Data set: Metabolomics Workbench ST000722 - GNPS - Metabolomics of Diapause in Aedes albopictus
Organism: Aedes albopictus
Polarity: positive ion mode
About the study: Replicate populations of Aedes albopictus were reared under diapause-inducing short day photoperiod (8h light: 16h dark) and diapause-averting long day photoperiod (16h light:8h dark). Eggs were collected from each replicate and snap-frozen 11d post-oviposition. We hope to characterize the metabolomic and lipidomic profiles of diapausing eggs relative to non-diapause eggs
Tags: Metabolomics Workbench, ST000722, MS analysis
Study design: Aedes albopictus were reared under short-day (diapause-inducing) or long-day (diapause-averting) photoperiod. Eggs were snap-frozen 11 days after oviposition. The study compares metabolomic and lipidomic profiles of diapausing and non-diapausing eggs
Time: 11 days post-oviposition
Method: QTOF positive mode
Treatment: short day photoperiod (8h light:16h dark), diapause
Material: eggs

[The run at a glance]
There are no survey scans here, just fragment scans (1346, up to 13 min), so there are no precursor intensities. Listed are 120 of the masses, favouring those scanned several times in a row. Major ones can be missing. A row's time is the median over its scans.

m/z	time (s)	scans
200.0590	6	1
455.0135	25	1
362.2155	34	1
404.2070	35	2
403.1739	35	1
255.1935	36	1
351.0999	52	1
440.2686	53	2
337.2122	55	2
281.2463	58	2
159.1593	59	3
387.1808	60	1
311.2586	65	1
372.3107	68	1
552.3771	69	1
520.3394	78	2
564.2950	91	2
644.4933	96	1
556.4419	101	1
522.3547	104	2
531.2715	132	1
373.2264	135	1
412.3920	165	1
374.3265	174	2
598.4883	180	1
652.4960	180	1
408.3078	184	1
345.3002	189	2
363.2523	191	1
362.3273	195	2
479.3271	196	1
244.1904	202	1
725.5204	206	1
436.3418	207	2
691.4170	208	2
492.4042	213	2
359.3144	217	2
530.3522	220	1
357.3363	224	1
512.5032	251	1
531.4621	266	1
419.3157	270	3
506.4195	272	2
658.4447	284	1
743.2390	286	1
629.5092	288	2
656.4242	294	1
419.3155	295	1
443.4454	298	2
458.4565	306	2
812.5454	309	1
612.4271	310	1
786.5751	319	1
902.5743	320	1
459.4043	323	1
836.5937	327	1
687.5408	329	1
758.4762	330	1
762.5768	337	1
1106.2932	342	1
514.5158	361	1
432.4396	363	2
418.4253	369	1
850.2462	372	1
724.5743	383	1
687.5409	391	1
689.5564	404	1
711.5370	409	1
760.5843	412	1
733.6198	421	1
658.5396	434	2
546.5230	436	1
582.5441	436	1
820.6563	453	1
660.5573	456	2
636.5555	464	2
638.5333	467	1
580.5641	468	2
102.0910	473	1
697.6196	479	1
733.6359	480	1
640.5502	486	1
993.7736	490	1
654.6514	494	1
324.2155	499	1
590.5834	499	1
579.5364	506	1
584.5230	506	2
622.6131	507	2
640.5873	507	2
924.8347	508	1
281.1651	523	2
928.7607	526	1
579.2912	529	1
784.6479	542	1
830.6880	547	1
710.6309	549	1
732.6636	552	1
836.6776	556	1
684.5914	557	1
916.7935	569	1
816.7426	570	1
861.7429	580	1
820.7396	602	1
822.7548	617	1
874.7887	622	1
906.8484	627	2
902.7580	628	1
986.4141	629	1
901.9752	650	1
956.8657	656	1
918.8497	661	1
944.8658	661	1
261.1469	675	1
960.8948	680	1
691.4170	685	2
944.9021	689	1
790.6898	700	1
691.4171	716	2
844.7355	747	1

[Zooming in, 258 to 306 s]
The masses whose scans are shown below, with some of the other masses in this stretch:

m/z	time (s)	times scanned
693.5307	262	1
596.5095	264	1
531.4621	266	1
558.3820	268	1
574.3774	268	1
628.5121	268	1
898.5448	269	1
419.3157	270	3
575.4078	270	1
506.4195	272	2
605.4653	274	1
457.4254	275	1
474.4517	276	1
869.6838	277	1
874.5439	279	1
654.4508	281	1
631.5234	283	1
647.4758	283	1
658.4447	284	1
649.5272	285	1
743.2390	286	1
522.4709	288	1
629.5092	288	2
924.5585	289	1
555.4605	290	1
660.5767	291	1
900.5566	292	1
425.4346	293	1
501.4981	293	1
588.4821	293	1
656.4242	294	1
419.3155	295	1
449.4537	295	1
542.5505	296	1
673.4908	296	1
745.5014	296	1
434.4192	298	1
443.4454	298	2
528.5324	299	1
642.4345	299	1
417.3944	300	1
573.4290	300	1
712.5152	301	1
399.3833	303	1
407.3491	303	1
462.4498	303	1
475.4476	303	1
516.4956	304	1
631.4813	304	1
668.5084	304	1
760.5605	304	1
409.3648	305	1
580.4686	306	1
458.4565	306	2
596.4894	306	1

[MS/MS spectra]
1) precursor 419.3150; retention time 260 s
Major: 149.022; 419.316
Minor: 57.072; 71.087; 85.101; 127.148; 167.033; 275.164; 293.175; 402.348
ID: [M+H]+ of C26H42O4; probably Diisononyl phthalate, CC(C)CCCCCCOC(=O)c1ccccc1C(=O)OCCCCCCC(C)C or a near isomer. (p = 0.76). Class: Benzene and substituted derivatives.
Assigned peaks:
- m/z 85.101 C6H13+
- m/z 127.148 C9H19+
- m/z 149.022 C8H5O3+
- m/z 167.033 C8H7O4+
- m/z 275.164 C17H23O3+
- m/z 293.175 C17H25O4+
- m/z 419.316 C26H43O4+ precursor

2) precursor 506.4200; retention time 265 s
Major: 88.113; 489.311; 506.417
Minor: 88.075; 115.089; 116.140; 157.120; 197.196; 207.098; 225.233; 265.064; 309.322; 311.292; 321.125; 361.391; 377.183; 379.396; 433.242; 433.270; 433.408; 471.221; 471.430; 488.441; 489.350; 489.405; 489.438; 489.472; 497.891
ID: Best ion formula, uncertain: C31H56NO4+.

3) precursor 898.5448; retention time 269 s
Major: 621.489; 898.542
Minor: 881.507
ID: PI 38:7, C47H77O13P, [M+NH4]+; phosphatidylinositol by its class-specific fragments.

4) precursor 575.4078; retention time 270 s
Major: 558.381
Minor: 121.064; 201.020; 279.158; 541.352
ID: Best ion formula, uncertain: C30H59N2O6S+. This ion alone may not settle the call. (p = 0.65).
Assigned peaks:
- m/z 121.064 C8H9O+
- m/z 201.020 C8H9O4S+
- m/z 558.381 C30H56NO6S+

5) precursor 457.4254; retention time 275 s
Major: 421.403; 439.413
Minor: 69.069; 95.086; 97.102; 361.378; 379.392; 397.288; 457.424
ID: The ion is C28H57O4+. (p = 1.00). Class: Fatty Acyls.
Assigned peaks:
- m/z 97.102 C7H13+
- m/z 379.392 C26H51O+
- m/z 421.403 C28H53O2+
- m/z 439.413 C28H55O3+
- m/z 457.424 C28H57O4+ precursor

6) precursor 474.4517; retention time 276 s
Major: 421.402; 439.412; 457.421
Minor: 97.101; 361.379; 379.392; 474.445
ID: Likely formula C28H56O4 ([M+NH4]+, ion C28H60NO4+). (p = 0.99). Class: Fatty Acyls.
Assigned peaks:
- m/z 379.392 C26H51O+
- m/z 421.402 C28H53O2+
- m/z 439.412 C28H55O3+
- m/z 474.445 C28H60NO4+ precursor

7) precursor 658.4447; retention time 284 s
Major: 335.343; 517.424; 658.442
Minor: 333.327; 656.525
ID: Best ion formula, uncertain: C35H65NO8P+. (p = 0.83). Class: Glycerophospholipids.
Assigned peaks:
- m/z 517.424 C33H57O4+
- m/z 658.442 C35H65NO8P+ precursor

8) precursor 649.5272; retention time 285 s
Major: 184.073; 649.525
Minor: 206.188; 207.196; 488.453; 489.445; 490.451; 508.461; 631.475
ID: Likely formula C35H73N2O6P ([M+H]+, ion C35H74N2O6P+). (p = 0.90).
Assigned peaks:
- m/z 184.073 C5H15NO4P+
- m/z 649.525 C35H74N2O6P+ precursor

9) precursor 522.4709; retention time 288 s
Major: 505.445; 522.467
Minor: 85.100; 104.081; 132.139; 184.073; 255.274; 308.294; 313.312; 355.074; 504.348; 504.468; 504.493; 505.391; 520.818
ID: Mass differences fit NH3 to 505.445. Low-mass fragments fit 132.139 C7H18NO+, 85.100 C6H13+. Formula: undetermined. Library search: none.

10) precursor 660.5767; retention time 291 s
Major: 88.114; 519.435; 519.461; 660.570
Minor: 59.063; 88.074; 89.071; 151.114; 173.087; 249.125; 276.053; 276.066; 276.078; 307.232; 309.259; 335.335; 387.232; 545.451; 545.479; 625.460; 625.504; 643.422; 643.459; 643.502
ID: Low-mass fragments fit 89.071 C3H9N2O+, 88.074 C4H10NO+. Formula: undetermined. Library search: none.

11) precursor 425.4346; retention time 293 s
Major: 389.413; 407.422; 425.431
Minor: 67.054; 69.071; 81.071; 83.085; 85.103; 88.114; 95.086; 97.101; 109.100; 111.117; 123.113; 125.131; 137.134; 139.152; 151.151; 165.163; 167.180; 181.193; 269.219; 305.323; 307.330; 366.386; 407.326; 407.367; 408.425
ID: The ion is C28H57O2+. (p = 0.99). Class: Fatty Acyls.
Assigned peaks:
- m/z 67.054 C5H7+
- m/z 69.071 C5H9+
- m/z 81.071 C6H9+
- m/z 83.085 C6H11+
- m/z 95.086 C7H11+
- m/z 97.101 C7H13+
- m/z 109.100 C8H13+
- m/z 111.117 C8H15+
- m/z 165.163 C12H21+
- m/z 167.180 C12H23+
- m/z 389.413 C28H53+
- m/z 407.422 C28H55O+
- m/z 425.431 C28H57O2+ precursor

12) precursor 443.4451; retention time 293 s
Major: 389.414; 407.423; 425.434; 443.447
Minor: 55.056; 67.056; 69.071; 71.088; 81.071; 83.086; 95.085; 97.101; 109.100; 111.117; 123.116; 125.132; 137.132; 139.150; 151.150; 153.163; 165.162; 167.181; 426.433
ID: Likely formula C28H58O3 ([M+H]+, ion C28H59O3+). (p = 0.98). Class: Fatty Acyls.
Assigned peaks:
- m/z 83.086 C6H11+
- m/z 95.085 C7H11+
- m/z 97.101 C7H13+
- m/z 109.100 C8H13+
- m/z 111.117 C8H15+
- m/z 123.116 C9H15+
- m/z 125.132 C9H17+
- m/z 137.132 C10H17+
- m/z 153.163 C11H21+
- m/z 389.414 C28H53+
- m/z 407.423 C28H55O+
- m/z 425.434 C28H57O2+
- m/z 443.447 C28H59O3+ precursor
Candidates for C28H58O3 [M+H]+, with the chance of each:
- 0.08 octacosane-1,3,27-triol, CC(O)CCCCCCCCCCCCCCCCCCCCCCCC(O)CCO
- 0.07 octacosane-1,10,28-triol, OCCCCCCCCCCCCCCCCCCC(O)CCCCCCCCCO
- 0.85 not listed

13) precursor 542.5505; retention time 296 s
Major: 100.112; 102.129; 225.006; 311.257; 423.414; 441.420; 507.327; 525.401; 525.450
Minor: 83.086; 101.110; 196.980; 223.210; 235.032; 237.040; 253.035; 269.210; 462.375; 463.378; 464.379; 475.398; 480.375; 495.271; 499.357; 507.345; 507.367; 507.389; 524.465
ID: Best ion formula, uncertain: C34H72NO3+.

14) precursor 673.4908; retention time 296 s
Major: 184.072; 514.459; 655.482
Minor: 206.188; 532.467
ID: The ion is C36H70N2O7P+. (p = 0.97). Class: Organic phosphoric acids and derivatives.
Assigned peaks:
- m/z 184.072 C5H15NO4P+
- m/z 206.188 C14H24N+
- m/z 514.459 C34H60NO2+
- m/z 655.482 C36H68N2O6P+

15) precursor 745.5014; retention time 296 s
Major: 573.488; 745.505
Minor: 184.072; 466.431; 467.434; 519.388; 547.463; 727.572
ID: Best ion formula, uncertain: C40H74O10P+.
Assigned peaks:
- m/z 573.488 C37H65O4+
- m/z 745.505 C40H74O10P+ precursor

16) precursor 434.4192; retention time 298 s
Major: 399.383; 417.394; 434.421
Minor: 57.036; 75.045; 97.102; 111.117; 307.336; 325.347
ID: Likely formula C25H52O4 ([M+NH4]+, ion C25H56NO4+). (p = 0.99).
Assigned peaks:
- m/z 97.102 C7H13+
- m/z 111.117 C8H15+
- m/z 307.336 C22H43+
- m/z 325.347 C22H45O+
- m/z 399.383 C25H51O3+
- m/z 417.394 C25H53O4+
- m/z 434.421 C25H56NO4+ precursor
Candidates for C25H52O4 [M+NH4]+, with the chance of each:
- 0.45 3-[(2R)-2-hydroxydocosoxy]propane-1,2-diol, CCCCCCCCCCCCCCCCCCCCC(O)COCC(O)CO
- 0.55 not listed

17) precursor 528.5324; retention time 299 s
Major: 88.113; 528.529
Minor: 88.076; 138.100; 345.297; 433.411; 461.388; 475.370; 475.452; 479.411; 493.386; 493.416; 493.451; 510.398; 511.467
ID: Low-mass fragments fit 88.113 C5H14N+, 88.076 C4H10NO+. Ranked ion formulas (unconfirmed): C33H70NO3+, score 0.14. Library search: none.

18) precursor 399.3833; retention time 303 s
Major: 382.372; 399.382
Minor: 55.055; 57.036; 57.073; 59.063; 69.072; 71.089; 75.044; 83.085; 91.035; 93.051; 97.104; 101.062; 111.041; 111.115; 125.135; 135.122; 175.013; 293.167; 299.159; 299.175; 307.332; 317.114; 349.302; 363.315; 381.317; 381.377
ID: Comes out with scan 16, and the two masses fit one molecule, C25H52O4, as [M+NH4]+ there and [M+H-H2O]+ here. That would make the ion C25H51O3+.

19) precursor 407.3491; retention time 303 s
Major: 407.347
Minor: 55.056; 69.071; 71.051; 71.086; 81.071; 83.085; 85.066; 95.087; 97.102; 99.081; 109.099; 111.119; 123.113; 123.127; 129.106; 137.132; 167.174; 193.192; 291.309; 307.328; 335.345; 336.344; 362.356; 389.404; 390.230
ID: Low-mass fragments fit 137.132 C10H17+, 97.102 C7H13+, 83.085 C6H11+, 81.071 C6H9+, 71.086 C5H11+, 69.071 C5H9+. Formula: undetermined. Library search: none.

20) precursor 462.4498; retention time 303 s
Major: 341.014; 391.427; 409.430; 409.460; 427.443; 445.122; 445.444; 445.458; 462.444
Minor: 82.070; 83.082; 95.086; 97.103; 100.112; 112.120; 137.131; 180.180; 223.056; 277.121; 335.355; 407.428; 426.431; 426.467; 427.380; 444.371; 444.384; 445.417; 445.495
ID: Low-mass fragments fit 100.112 C6H14N+, 95.086 C7H11+. Formula: undetermined. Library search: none.

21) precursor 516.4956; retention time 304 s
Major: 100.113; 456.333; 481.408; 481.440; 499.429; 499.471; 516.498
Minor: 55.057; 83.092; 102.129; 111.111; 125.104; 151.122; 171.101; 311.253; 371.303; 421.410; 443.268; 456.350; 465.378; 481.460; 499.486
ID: Mass differences fit NH3 to 499.471. Low-mass fragments fit 100.113 C6H14N+. Formula: undetermined. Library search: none.

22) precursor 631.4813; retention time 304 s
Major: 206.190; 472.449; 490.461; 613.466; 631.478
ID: Probably PE-Cer 32:2;O2, C34H67N2O6P, as [M+H]+. (p = 0.73).
Assigned peaks:
- m/z 206.190 C14H24N+
- m/z 472.449 C32H58NO+
- m/z 490.461 C32H60NO2+
- m/z 613.466 C34H66N2O5P+
- m/z 631.478 C34H68N2O6P+ precursor

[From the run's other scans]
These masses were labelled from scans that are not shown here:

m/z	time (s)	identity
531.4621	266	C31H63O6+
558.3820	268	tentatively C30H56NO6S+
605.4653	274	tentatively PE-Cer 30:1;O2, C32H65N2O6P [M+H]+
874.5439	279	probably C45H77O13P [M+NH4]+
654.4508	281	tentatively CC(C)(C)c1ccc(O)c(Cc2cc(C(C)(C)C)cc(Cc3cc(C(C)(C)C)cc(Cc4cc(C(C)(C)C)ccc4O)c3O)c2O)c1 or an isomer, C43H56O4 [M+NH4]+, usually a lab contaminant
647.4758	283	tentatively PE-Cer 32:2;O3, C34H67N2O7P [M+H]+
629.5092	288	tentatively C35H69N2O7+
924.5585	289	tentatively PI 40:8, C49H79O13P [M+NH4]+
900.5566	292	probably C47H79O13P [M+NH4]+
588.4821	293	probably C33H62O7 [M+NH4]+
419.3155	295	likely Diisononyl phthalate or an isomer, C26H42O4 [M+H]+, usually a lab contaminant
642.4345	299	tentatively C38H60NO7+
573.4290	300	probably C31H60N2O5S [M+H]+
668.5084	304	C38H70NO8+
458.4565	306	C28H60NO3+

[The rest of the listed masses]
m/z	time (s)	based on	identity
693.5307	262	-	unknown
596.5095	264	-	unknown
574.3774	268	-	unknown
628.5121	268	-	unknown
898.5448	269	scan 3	PI 38:7, C47H77O13P [M+NH4]+
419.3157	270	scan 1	likely Diisononyl phthalate or an isomer, C26H42O4 [M+H]+, usually a lab contaminant
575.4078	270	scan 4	tentatively C30H59N2O6S+
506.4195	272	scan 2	tentatively C31H56NO4+
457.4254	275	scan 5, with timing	probably [M+H]+ of the molecule that gives 474.4517 (C28H56O4)
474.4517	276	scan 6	probably C28H56O4 [M+NH4]+
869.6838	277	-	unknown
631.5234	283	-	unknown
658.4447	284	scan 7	tentatively C35H65NO8P+
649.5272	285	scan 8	probably C35H73N2O6P [M+H]+
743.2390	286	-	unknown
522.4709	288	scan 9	unknown
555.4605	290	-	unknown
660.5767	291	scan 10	unknown
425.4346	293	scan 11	C28H57O2+
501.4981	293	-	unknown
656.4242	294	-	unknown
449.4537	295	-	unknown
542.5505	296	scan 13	tentatively C34H72NO3+
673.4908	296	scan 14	C36H70N2O7P+
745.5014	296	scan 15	tentatively C40H74O10P+
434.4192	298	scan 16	probably C25H52O4 [M+NH4]+
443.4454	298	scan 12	probably C28H58O3 [M+H]+
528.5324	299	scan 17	unknown
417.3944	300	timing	probably [M+H]+ of the molecule that gives 434.4192 (C25H52O4)
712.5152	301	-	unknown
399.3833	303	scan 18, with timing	probably [M+H-H2O]+ of the molecule that gives 434.4192 (C25H52O4)
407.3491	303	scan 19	unknown
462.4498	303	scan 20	unknown
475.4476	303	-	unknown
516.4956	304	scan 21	unknown
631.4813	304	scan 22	likely PE-Cer 32:2;O2, C34H67N2O6P [M+H]+
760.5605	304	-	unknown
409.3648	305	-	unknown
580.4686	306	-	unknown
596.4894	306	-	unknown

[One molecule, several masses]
- At 276 s, 2 masses probably come from one molecule, C28H56O4: 474.4517 [M+NH4]+ and 457.4254 [M+H]+.
- At 298 s, 3 masses probably come from one molecule, C25H52O4: 434.4192 [M+NH4]+, 417.3944 [M+H]+ and 399.3833 [M+H-H2O]+.